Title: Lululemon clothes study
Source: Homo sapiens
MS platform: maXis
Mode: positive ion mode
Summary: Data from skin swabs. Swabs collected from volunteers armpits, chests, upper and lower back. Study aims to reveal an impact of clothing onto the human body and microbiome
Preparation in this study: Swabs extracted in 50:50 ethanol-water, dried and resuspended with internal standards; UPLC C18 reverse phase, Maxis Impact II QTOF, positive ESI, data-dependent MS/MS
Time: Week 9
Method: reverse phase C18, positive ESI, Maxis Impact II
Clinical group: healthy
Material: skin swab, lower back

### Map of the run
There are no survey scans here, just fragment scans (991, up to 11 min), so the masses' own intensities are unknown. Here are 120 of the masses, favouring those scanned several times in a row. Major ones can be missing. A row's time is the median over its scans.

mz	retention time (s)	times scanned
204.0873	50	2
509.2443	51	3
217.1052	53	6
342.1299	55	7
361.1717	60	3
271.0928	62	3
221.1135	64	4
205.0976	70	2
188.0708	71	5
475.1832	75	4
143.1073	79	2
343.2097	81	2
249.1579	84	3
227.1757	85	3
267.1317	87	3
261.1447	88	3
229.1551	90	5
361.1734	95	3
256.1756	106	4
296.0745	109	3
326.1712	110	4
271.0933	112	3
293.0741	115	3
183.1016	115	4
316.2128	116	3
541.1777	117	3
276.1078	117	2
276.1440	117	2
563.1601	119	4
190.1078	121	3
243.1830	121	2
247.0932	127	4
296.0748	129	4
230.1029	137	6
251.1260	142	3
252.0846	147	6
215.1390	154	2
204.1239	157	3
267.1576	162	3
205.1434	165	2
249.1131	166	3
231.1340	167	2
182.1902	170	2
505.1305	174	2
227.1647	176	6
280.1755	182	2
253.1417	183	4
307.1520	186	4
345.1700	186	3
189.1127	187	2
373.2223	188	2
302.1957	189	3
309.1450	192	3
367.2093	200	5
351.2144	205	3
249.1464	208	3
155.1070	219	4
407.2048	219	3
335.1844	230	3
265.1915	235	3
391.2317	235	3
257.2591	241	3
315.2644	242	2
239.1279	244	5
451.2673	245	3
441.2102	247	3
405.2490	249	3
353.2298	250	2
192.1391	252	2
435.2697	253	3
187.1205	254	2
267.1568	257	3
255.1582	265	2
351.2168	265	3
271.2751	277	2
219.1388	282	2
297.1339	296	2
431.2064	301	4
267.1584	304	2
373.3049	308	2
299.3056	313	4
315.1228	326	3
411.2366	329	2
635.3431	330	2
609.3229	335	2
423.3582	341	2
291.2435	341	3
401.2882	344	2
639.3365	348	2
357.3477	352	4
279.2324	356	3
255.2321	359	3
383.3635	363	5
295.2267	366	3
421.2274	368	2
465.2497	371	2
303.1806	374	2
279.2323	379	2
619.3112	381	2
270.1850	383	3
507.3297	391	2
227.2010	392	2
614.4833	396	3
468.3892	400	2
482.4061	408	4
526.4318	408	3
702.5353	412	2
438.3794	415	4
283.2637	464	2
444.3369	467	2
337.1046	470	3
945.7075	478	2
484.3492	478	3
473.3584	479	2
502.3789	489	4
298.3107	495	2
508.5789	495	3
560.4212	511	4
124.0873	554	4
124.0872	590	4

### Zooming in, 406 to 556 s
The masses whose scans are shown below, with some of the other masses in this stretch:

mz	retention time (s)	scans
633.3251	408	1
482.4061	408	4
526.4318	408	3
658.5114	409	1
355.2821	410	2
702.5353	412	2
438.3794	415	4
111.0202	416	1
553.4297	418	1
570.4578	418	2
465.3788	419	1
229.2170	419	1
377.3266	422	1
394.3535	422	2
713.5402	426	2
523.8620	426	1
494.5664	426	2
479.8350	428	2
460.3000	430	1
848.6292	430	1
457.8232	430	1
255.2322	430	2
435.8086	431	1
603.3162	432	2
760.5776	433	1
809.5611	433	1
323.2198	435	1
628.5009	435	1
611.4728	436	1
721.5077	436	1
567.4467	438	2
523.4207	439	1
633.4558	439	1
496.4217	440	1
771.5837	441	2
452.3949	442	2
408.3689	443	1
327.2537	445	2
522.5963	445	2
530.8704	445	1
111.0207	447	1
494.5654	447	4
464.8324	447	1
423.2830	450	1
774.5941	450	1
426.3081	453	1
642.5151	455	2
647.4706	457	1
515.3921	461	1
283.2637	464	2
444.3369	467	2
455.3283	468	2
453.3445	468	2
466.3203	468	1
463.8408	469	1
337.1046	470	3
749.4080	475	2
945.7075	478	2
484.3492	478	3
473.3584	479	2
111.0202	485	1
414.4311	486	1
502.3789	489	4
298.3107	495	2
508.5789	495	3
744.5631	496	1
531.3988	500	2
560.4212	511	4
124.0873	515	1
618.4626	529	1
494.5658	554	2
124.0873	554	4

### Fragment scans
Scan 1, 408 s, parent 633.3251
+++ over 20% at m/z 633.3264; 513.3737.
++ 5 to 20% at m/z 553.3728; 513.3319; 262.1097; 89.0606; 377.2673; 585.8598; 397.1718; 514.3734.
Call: Precursor loses SO3 to 553.3728. Low-mass fragments fit 89.0606 C4H9O2+. Possible markers: 89.0606 (polyethylene glycol unit).

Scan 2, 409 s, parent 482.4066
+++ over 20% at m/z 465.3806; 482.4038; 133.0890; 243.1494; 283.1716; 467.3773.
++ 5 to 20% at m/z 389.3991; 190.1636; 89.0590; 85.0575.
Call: Best ion formula, uncertain: C25H56NO7+. This scan alone may not settle the call.

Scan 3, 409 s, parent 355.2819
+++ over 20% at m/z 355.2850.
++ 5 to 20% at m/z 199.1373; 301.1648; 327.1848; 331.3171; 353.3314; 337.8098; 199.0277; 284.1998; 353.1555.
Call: Best ion formula, uncertain: C21H39O4+. This scan alone may not settle the call.

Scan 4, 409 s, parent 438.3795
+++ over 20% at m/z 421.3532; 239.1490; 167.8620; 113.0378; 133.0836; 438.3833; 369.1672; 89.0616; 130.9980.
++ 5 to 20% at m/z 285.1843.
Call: The ion is C23H52NO6+. This scan alone may not settle the call.

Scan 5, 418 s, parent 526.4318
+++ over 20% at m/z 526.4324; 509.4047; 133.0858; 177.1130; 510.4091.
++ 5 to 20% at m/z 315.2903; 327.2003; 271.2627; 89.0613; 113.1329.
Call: C27H60NO8+; most likely C27H56O8 as [M+NH4]+. No structure assigned.
Peak formulas, by exact mass: 113.1329 C8H17+; 271.2627 C17H35O2+; 327.2003 C14H31O8+; 509.4047 C27H57O8+; 526.4324 C27H60NO8+ precursor
Structure candidates for C27H56O8 [M+NH4]+, most likely first: CCCCCCCCCCCCCOCCOCCOCCOCCOCCOCCOCCO 22%; CC(C)CCCCCCCCCCOCCOCCOCCOCCOCCOCCOCCO 16%; not listed 62%

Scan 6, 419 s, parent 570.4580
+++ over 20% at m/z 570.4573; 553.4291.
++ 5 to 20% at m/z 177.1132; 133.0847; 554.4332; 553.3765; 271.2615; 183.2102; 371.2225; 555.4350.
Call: C29H64NO9+; most likely C29H60O9 as [M+NH4]+. No structure assigned. Likely class: Organooxygen compounds. This scan alone may not settle the call.
Peak formulas, by exact mass: 133.0847 C6H13O3+; 177.1132 C8H17O4+; 183.2102 C13H27+; 271.2615 C17H35O2+; 553.4291 C29H61O9+; 570.4573 C29H64NO9+ precursor
Structure candidates for C29H60O9 [M+NH4]+, most likely first: CCCCCCCCCCCCCOCCOCCOCCOCCOCCOCCOCCOCCO 27%; CC(C)CCCCCCCCCCOCCOCCOCCOCCOCCOCCOCCOCCO 6%; not listed 67%

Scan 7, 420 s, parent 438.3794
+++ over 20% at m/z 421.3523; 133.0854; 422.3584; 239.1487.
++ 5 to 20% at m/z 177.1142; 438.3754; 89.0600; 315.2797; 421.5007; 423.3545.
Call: C23H52NO6+; most likely C23H48O6 as [M+NH4]+. No structure assigned.
Peak formulas, by exact mass: 239.1487 C10H23O6+; 421.3523 C23H49O6+; 438.3754 C23H52NO6+ precursor
Structure candidates for C23H48O6 [M+NH4]+, most likely first: 2-[2-[2-[2-(2-tridecoxyethoxy)ethoxy]ethoxy]ethoxy]ethanol, CCCCCCCCCCCCCOCCOCCOCCOCCOCCO 37%; CCCCCCCCCCC(C)COCCOCCOCCOCCOCCO (in silico) 3%; not listed 60%

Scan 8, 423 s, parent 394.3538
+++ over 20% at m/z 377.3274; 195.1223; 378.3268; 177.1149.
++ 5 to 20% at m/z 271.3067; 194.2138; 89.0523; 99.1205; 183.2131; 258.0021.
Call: Best ion formula, uncertain: C21H48NO5+.

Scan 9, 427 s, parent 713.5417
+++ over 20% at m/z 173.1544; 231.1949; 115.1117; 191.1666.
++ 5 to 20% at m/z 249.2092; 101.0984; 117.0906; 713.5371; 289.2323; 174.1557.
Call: C37H77O12+; most likely C37H76O12 as [M+H]+. No structure assigned.
Peak formulas, by exact mass: 115.1117 C7H15O+; 117.0906 C6H13O2+; 173.1544 C10H21O2+; 191.1666 C10H23O3+; 231.1949 C13H27O3+; 713.5371 C37H77O12+ precursor
Structure candidates for C37H76O12 [M+H]+, most likely first: CCCCOCC(C)OCC(C)OCC(C)OCC(C)OCC(C)OCC(C)OCC(C)OCC(C)OCC(C)OCC(C)OCC(C)O 21%; CCCCOC(C)COC(C)COC(C)COC(C)COC(C)COC(C)COC(C)COC(C)COC(C)COC(C)COC(C)CO 15%; CCCCOCCCOCCCOCCCOCCCOCCCOCCCOCCCOCCCOCCCOCCCOCCCO 3%; not listed 61%

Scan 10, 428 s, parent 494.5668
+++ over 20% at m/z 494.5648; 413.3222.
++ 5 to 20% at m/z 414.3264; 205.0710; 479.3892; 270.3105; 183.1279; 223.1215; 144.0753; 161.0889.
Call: Low-mass fragments fit 144.0753 C5H10N3O2+.

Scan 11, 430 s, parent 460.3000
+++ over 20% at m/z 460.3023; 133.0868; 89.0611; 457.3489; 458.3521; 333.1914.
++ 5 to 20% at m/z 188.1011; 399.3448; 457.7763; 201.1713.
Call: Low-mass fragments fit 89.0611 C4H9O2+. Possible markers: 89.0611 (polyethylene glycol unit).

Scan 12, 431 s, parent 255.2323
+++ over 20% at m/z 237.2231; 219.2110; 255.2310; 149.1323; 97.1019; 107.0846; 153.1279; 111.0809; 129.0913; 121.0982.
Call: Likely the lipid FA 16:1 (C16H30O2, [M+H]+).
Peak formulas, by exact mass: 97.1019 C7H13+; 107.0846 C8H11+; 111.0809 C7H11O+; 129.0913 C7H13O2+; 153.1279 C10H17O+; 219.2110 C16H27+; 237.2231 C16H29O+; 255.2310 C16H31O2+ precursor

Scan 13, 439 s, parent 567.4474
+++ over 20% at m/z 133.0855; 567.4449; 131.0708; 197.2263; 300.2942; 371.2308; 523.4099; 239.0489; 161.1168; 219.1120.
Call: Best ion formula, uncertain: C30H63O9+.

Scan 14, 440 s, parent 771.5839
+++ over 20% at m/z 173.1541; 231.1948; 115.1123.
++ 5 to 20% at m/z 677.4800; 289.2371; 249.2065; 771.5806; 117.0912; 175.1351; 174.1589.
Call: C40H83O13+; most likely C40H82O13 as [M+H]+. No structure assigned.
Peak formulas, by exact mass: 115.1123 C7H15O+; 117.0912 C6H13O2+; 173.1541 C10H21O2+; 231.1948 C13H27O3+; 249.2065 C13H29O4+; 289.2371 C16H33O4+; 771.5806 C40H83O13+ precursor
Structure candidates for C40H82O13 [M+H]+, most likely first: CCCCOC(C)COC(C)COC(C)COC(C)COC(C)COC(C)COC(C)COC(C)COC(C)COC(C)COC(C)COC(C)CO 14%; CCCCOCC(C)OCC(C)OCC(C)OCC(C)OCC(C)OCC(C)OCC(C)OCC(C)OCC(C)OCC(C)OCC(C)OCC(C)O 13%; not listed 73%

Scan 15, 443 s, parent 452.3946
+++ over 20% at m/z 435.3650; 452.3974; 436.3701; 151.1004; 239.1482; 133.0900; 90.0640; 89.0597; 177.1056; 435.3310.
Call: The ion is C24H54NO6+. This scan alone may not settle the call. Much of the strong signal is not assigned to this ion.

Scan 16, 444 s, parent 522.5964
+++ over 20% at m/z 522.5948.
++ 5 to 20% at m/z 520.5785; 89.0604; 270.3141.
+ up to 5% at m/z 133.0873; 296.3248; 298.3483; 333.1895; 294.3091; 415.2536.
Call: Best ion formula, uncertain: C36H76N+.

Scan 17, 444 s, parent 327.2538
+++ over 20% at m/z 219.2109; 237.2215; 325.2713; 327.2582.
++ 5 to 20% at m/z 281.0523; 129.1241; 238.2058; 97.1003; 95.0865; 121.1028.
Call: Best ion formula, uncertain: C19H35O4+.
Peak formulas, by exact mass: 95.0865 C7H11+; 97.1003 C7H13+; 121.1028 C9H13+; 219.2109 C16H27+; 237.2215 C16H29O+
Structure candidates for C19H34O4 [M+H]+, most likely first: 1,4-dioxacyclohenicosane-5,21-dione, O=C1CCCCCCCCCCCCCCCC(=O)OCCO1 19%; not listed 81%

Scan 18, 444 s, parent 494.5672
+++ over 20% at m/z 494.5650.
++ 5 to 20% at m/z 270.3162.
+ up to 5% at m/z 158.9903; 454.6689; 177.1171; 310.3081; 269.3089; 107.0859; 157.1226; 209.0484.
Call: Best ion formula, uncertain: C34H72N+. This scan alone may not settle the call.

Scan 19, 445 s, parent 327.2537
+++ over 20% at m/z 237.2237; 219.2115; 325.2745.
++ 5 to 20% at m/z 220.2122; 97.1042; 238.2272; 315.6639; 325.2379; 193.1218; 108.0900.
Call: Best ion formula, uncertain: C19H35O4+.
Peak formulas, by exact mass: 219.2115 C16H27+; 237.2237 C16H29O+

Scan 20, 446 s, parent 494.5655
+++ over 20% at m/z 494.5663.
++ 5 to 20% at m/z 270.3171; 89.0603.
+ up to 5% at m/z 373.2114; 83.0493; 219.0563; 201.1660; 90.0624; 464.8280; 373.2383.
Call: Best ion formula, uncertain: C34H72N+.

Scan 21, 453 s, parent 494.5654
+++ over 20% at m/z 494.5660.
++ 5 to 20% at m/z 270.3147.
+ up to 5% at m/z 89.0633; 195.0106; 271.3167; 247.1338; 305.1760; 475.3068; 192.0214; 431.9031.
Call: Best ion formula, uncertain: C34H72N+.

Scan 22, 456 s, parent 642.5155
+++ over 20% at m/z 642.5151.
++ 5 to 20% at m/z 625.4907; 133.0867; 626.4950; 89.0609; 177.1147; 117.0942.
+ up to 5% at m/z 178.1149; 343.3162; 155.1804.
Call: Best ion formula, uncertain: C33H72NO10+.
Peak formulas, by exact mass: 89.0609 C4H9O2+; 133.0867 C6H13O3+; 155.1804 C11H23+; 625.4907 C33H69O10+; 642.5151 C33H72NO10+ precursor

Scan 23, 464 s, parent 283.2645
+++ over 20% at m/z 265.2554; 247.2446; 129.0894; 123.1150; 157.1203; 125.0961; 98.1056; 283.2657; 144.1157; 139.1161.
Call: The ion is C18H35O2+.
Peak formulas, by exact mass: 123.1150 C9H15+; 125.0961 C8H13O+; 129.0894 C7H13O2+; 247.2446 C18H31+; 265.2554 C18H33O+; 283.2657 C18H35O2+ precursor

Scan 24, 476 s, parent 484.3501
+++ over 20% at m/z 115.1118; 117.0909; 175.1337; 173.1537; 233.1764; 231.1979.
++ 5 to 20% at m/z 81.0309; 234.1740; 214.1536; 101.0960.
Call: Best ion formula, uncertain: C23H50NO9+.
Peak formulas, by exact mass: 101.0960 C6H13O+; 115.1118 C7H15O+; 117.0909 C6H13O2+; 173.1537 C10H21O2+; 175.1337 C9H19O3+; 233.1764 C12H25O4+

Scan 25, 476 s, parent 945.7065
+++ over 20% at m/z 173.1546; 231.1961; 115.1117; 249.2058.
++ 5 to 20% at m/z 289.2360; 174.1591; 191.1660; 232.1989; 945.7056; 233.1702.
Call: Best ion formula, uncertain: C49H101O16+. Likely class: Organooxygen compounds.
Peak formulas, by exact mass: 115.1117 C7H15O+; 173.1546 C10H21O2+; 191.1660 C10H23O3+; 231.1961 C13H27O3+; 249.2058 C13H29O4+; 289.2360 C16H33O4+; 945.7056 C49H101O16+ precursor
Structure candidates for C49H100O16 [M+H]+, most likely first: CCCCOC(C)COC(C)COC(C)COC(C)COC(C)COC(C)COC(C)COC(C)COC(C)COC(C)COC(C)COC(C)COC(C)COC(C)COC(C)CO 11%; CCCCOCC(C)OCC(C)OCC(C)OCC(C)OCC(C)OCC(C)OCC(C)OCC(C)OCC(C)OCC(C)OCC(C)OCC(C)OCC(C)OCC(C)OCC(C)O (in silico) 7%; CC(C)COC(C)COC(C)COC(C)COC(C)COC(C)COC(C)COC(C)COC(C)COC(C)COC(C)COC(C)COC(C)COC(C)COC(C)COC(C)CO 6%; not listed 76%

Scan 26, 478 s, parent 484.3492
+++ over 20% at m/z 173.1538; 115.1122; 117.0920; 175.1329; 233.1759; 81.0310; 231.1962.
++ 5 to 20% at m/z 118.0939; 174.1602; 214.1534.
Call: C23H50NO9+; most likely C23H46O9 as [M+NH4]+. No structure assigned. This scan alone may not settle the call.
Peak formulas, by exact mass: 115.1122 C7H15O+; 117.0920 C6H13O2+; 173.1538 C10H21O2+; 175.1329 C9H19O3+; 231.1962 C13H27O3+; 233.1759 C12H25O4+

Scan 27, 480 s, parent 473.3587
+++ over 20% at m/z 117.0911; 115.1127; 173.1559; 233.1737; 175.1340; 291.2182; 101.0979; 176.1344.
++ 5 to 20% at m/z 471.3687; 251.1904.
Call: Low-mass fragments fit 101.0979 C6H13O+.

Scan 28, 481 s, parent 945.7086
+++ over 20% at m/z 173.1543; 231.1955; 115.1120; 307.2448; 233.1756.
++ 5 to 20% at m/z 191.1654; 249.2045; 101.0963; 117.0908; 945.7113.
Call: Best ion formula, uncertain: C49H101O16+.
Peak formulas, by exact mass: 101.0963 C6H13O+; 115.1120 C7H15O+; 117.0908 C6H13O2+; 173.1543 C10H21O2+; 191.1654 C10H23O3+; 231.1955 C13H27O3+; 233.1756 C12H25O4+; 249.2045 C13H29O4+; 945.7113 C49H101O16+ precursor
Structure candidates for C49H100O16 [M+H]+, most likely first: CCCCOC(C)COC(C)COC(C)COC(C)COC(C)COC(C)COC(C)COC(C)COC(C)COC(C)COC(C)COC(C)COC(C)COC(C)COC(C)CO 11%; CCCCOCC(C)OCC(C)OCC(C)OCC(C)OCC(C)OCC(C)OCC(C)OCC(C)OCC(C)OCC(C)OCC(C)OCC(C)OCC(C)OCC(C)OCC(C)O (in silico) 7%; CC(C)COC(C)COC(C)COC(C)COC(C)COC(C)COC(C)COC(C)COC(C)COC(C)COC(C)COC(C)COC(C)COC(C)COC(C)COC(C)CO 6%; not listed 76%

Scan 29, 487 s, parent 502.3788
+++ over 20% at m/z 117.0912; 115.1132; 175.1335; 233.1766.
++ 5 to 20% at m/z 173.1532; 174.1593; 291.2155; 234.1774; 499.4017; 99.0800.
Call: Low-mass fragments fit 174.1593 C8H20N3O+.

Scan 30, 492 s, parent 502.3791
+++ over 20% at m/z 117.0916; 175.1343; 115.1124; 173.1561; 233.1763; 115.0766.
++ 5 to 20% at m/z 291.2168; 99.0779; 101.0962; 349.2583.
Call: Unassigned.

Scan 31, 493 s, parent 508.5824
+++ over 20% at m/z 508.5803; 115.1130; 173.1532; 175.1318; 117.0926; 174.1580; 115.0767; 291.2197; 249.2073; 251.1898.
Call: No annotation.

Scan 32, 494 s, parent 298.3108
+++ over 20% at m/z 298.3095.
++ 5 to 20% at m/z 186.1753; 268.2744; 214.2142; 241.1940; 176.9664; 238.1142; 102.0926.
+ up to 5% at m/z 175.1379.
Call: Best ion formula, uncertain: C19H40NO+. This scan alone may not settle the call.

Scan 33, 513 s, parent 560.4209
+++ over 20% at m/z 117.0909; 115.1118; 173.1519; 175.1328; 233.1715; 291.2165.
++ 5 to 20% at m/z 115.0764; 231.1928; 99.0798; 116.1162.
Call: Unassigned.

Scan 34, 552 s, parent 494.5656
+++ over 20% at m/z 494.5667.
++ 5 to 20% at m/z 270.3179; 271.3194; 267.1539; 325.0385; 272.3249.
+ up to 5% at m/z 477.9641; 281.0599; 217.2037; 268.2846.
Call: Best ion formula, uncertain: C34H72N+.

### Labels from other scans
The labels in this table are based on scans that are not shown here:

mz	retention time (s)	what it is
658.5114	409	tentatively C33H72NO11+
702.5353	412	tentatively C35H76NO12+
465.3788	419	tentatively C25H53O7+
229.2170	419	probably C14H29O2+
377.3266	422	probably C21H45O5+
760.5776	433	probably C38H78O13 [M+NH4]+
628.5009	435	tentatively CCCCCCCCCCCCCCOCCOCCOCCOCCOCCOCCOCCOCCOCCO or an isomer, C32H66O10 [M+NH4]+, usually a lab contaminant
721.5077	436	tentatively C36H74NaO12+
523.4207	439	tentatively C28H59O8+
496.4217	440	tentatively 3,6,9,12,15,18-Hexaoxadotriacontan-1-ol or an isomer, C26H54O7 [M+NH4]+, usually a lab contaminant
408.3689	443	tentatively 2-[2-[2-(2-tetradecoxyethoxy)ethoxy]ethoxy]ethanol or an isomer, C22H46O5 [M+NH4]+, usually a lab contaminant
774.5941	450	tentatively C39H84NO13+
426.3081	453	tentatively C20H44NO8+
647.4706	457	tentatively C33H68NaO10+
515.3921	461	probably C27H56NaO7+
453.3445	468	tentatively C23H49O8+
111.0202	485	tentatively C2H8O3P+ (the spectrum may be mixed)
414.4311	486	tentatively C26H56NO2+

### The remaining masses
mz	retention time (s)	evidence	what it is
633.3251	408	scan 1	unlabelled
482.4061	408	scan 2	tentatively C25H56NO7+, in a PEG-type series, so probably a contaminant
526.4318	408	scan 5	probably C27H56O8 [M+NH4]+, in a PEG-type series, so probably a contaminant
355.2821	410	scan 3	tentatively C21H39O4+, in a PEG-type series, so probably a contaminant
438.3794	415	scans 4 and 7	probably C23H48O6 [M+NH4]+, in a PEG-type series, so probably a contaminant
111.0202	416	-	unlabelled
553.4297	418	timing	probably [M+H]+ of the molecule that gives 570.4578 (C29H60O9), in a PEG-type series, so probably a contaminant
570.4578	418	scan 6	probably C29H60O9 [M+NH4]+, in a PEG-type series, so probably a contaminant
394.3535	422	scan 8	tentatively C21H48NO5+, in a PEG-type series, so probably a contaminant
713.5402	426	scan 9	probably C37H76O12 [M+H]+
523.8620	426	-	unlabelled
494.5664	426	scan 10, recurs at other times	unlabelled (perhaps background, or a peak's tail)
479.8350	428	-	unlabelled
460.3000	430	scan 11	unlabelled
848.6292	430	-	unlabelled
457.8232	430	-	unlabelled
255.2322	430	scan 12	likely FA 16:1, C16H30O2 [M+H]+
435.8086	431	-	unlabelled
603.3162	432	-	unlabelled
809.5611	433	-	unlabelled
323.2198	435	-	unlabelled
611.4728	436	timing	probably [M+H]+ of the molecule that gives 628.5009 (tentatively CCCCCCCCCCCCCCOCCOCCOCCOCCOCCOCCOCCOCCOCCO or an isomer), usually a lab contaminant
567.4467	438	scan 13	tentatively C30H63O9+
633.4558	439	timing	probably [M+Na]+ of the molecule that gives 628.5009 (tentatively CCCCCCCCCCCCCCOCCOCCOCCOCCOCCOCCOCCOCCOCCO or an isomer), usually a lab contaminant
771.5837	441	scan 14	probably C40H82O13 [M+H]+
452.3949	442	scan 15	probably C24H54NO6+ (the spectrum may be mixed)
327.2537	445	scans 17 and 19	tentatively C19H35O4+
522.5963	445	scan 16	tentatively C36H76N+
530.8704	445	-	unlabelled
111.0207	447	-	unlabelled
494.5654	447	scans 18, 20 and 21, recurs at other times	tentatively C34H72N+ (perhaps background, or a peak's tail)
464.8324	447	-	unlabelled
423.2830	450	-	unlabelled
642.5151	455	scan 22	tentatively C33H72NO10+
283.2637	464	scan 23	C18H35O2+
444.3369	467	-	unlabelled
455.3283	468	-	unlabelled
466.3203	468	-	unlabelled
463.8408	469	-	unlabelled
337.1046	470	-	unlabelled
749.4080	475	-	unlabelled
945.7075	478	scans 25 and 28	tentatively C49H101O16+
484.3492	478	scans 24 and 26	probably C23H46O9 [M+NH4]+
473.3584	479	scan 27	unlabelled
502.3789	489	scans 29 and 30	unlabelled
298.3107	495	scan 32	tentatively C19H40NO+
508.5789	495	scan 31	unlabelled
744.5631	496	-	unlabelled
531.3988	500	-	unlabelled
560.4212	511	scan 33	unlabelled
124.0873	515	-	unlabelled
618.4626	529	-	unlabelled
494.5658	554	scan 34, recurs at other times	tentatively C34H72N+ (perhaps background, or a peak's tail)
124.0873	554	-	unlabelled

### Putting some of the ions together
- At 418 s, 2 masses probably come from one molecule, C29H60O9, in a PEG-type series, so probably a contaminant: 570.4578 [M+NH4]+ and 553.4297 [M+H]+.
- At 435 s, 3 masses probably come from one molecule, tentatively CCCCCCCCCCCCCCOCCOCCOCCOCCOCCOCCOCCOCCOCCO or an isomer (C32H66O10), usually a lab contaminant: 628.5009 [M+NH4]+, 611.4728 [M+H]+ and 633.4558 [M+Na]+.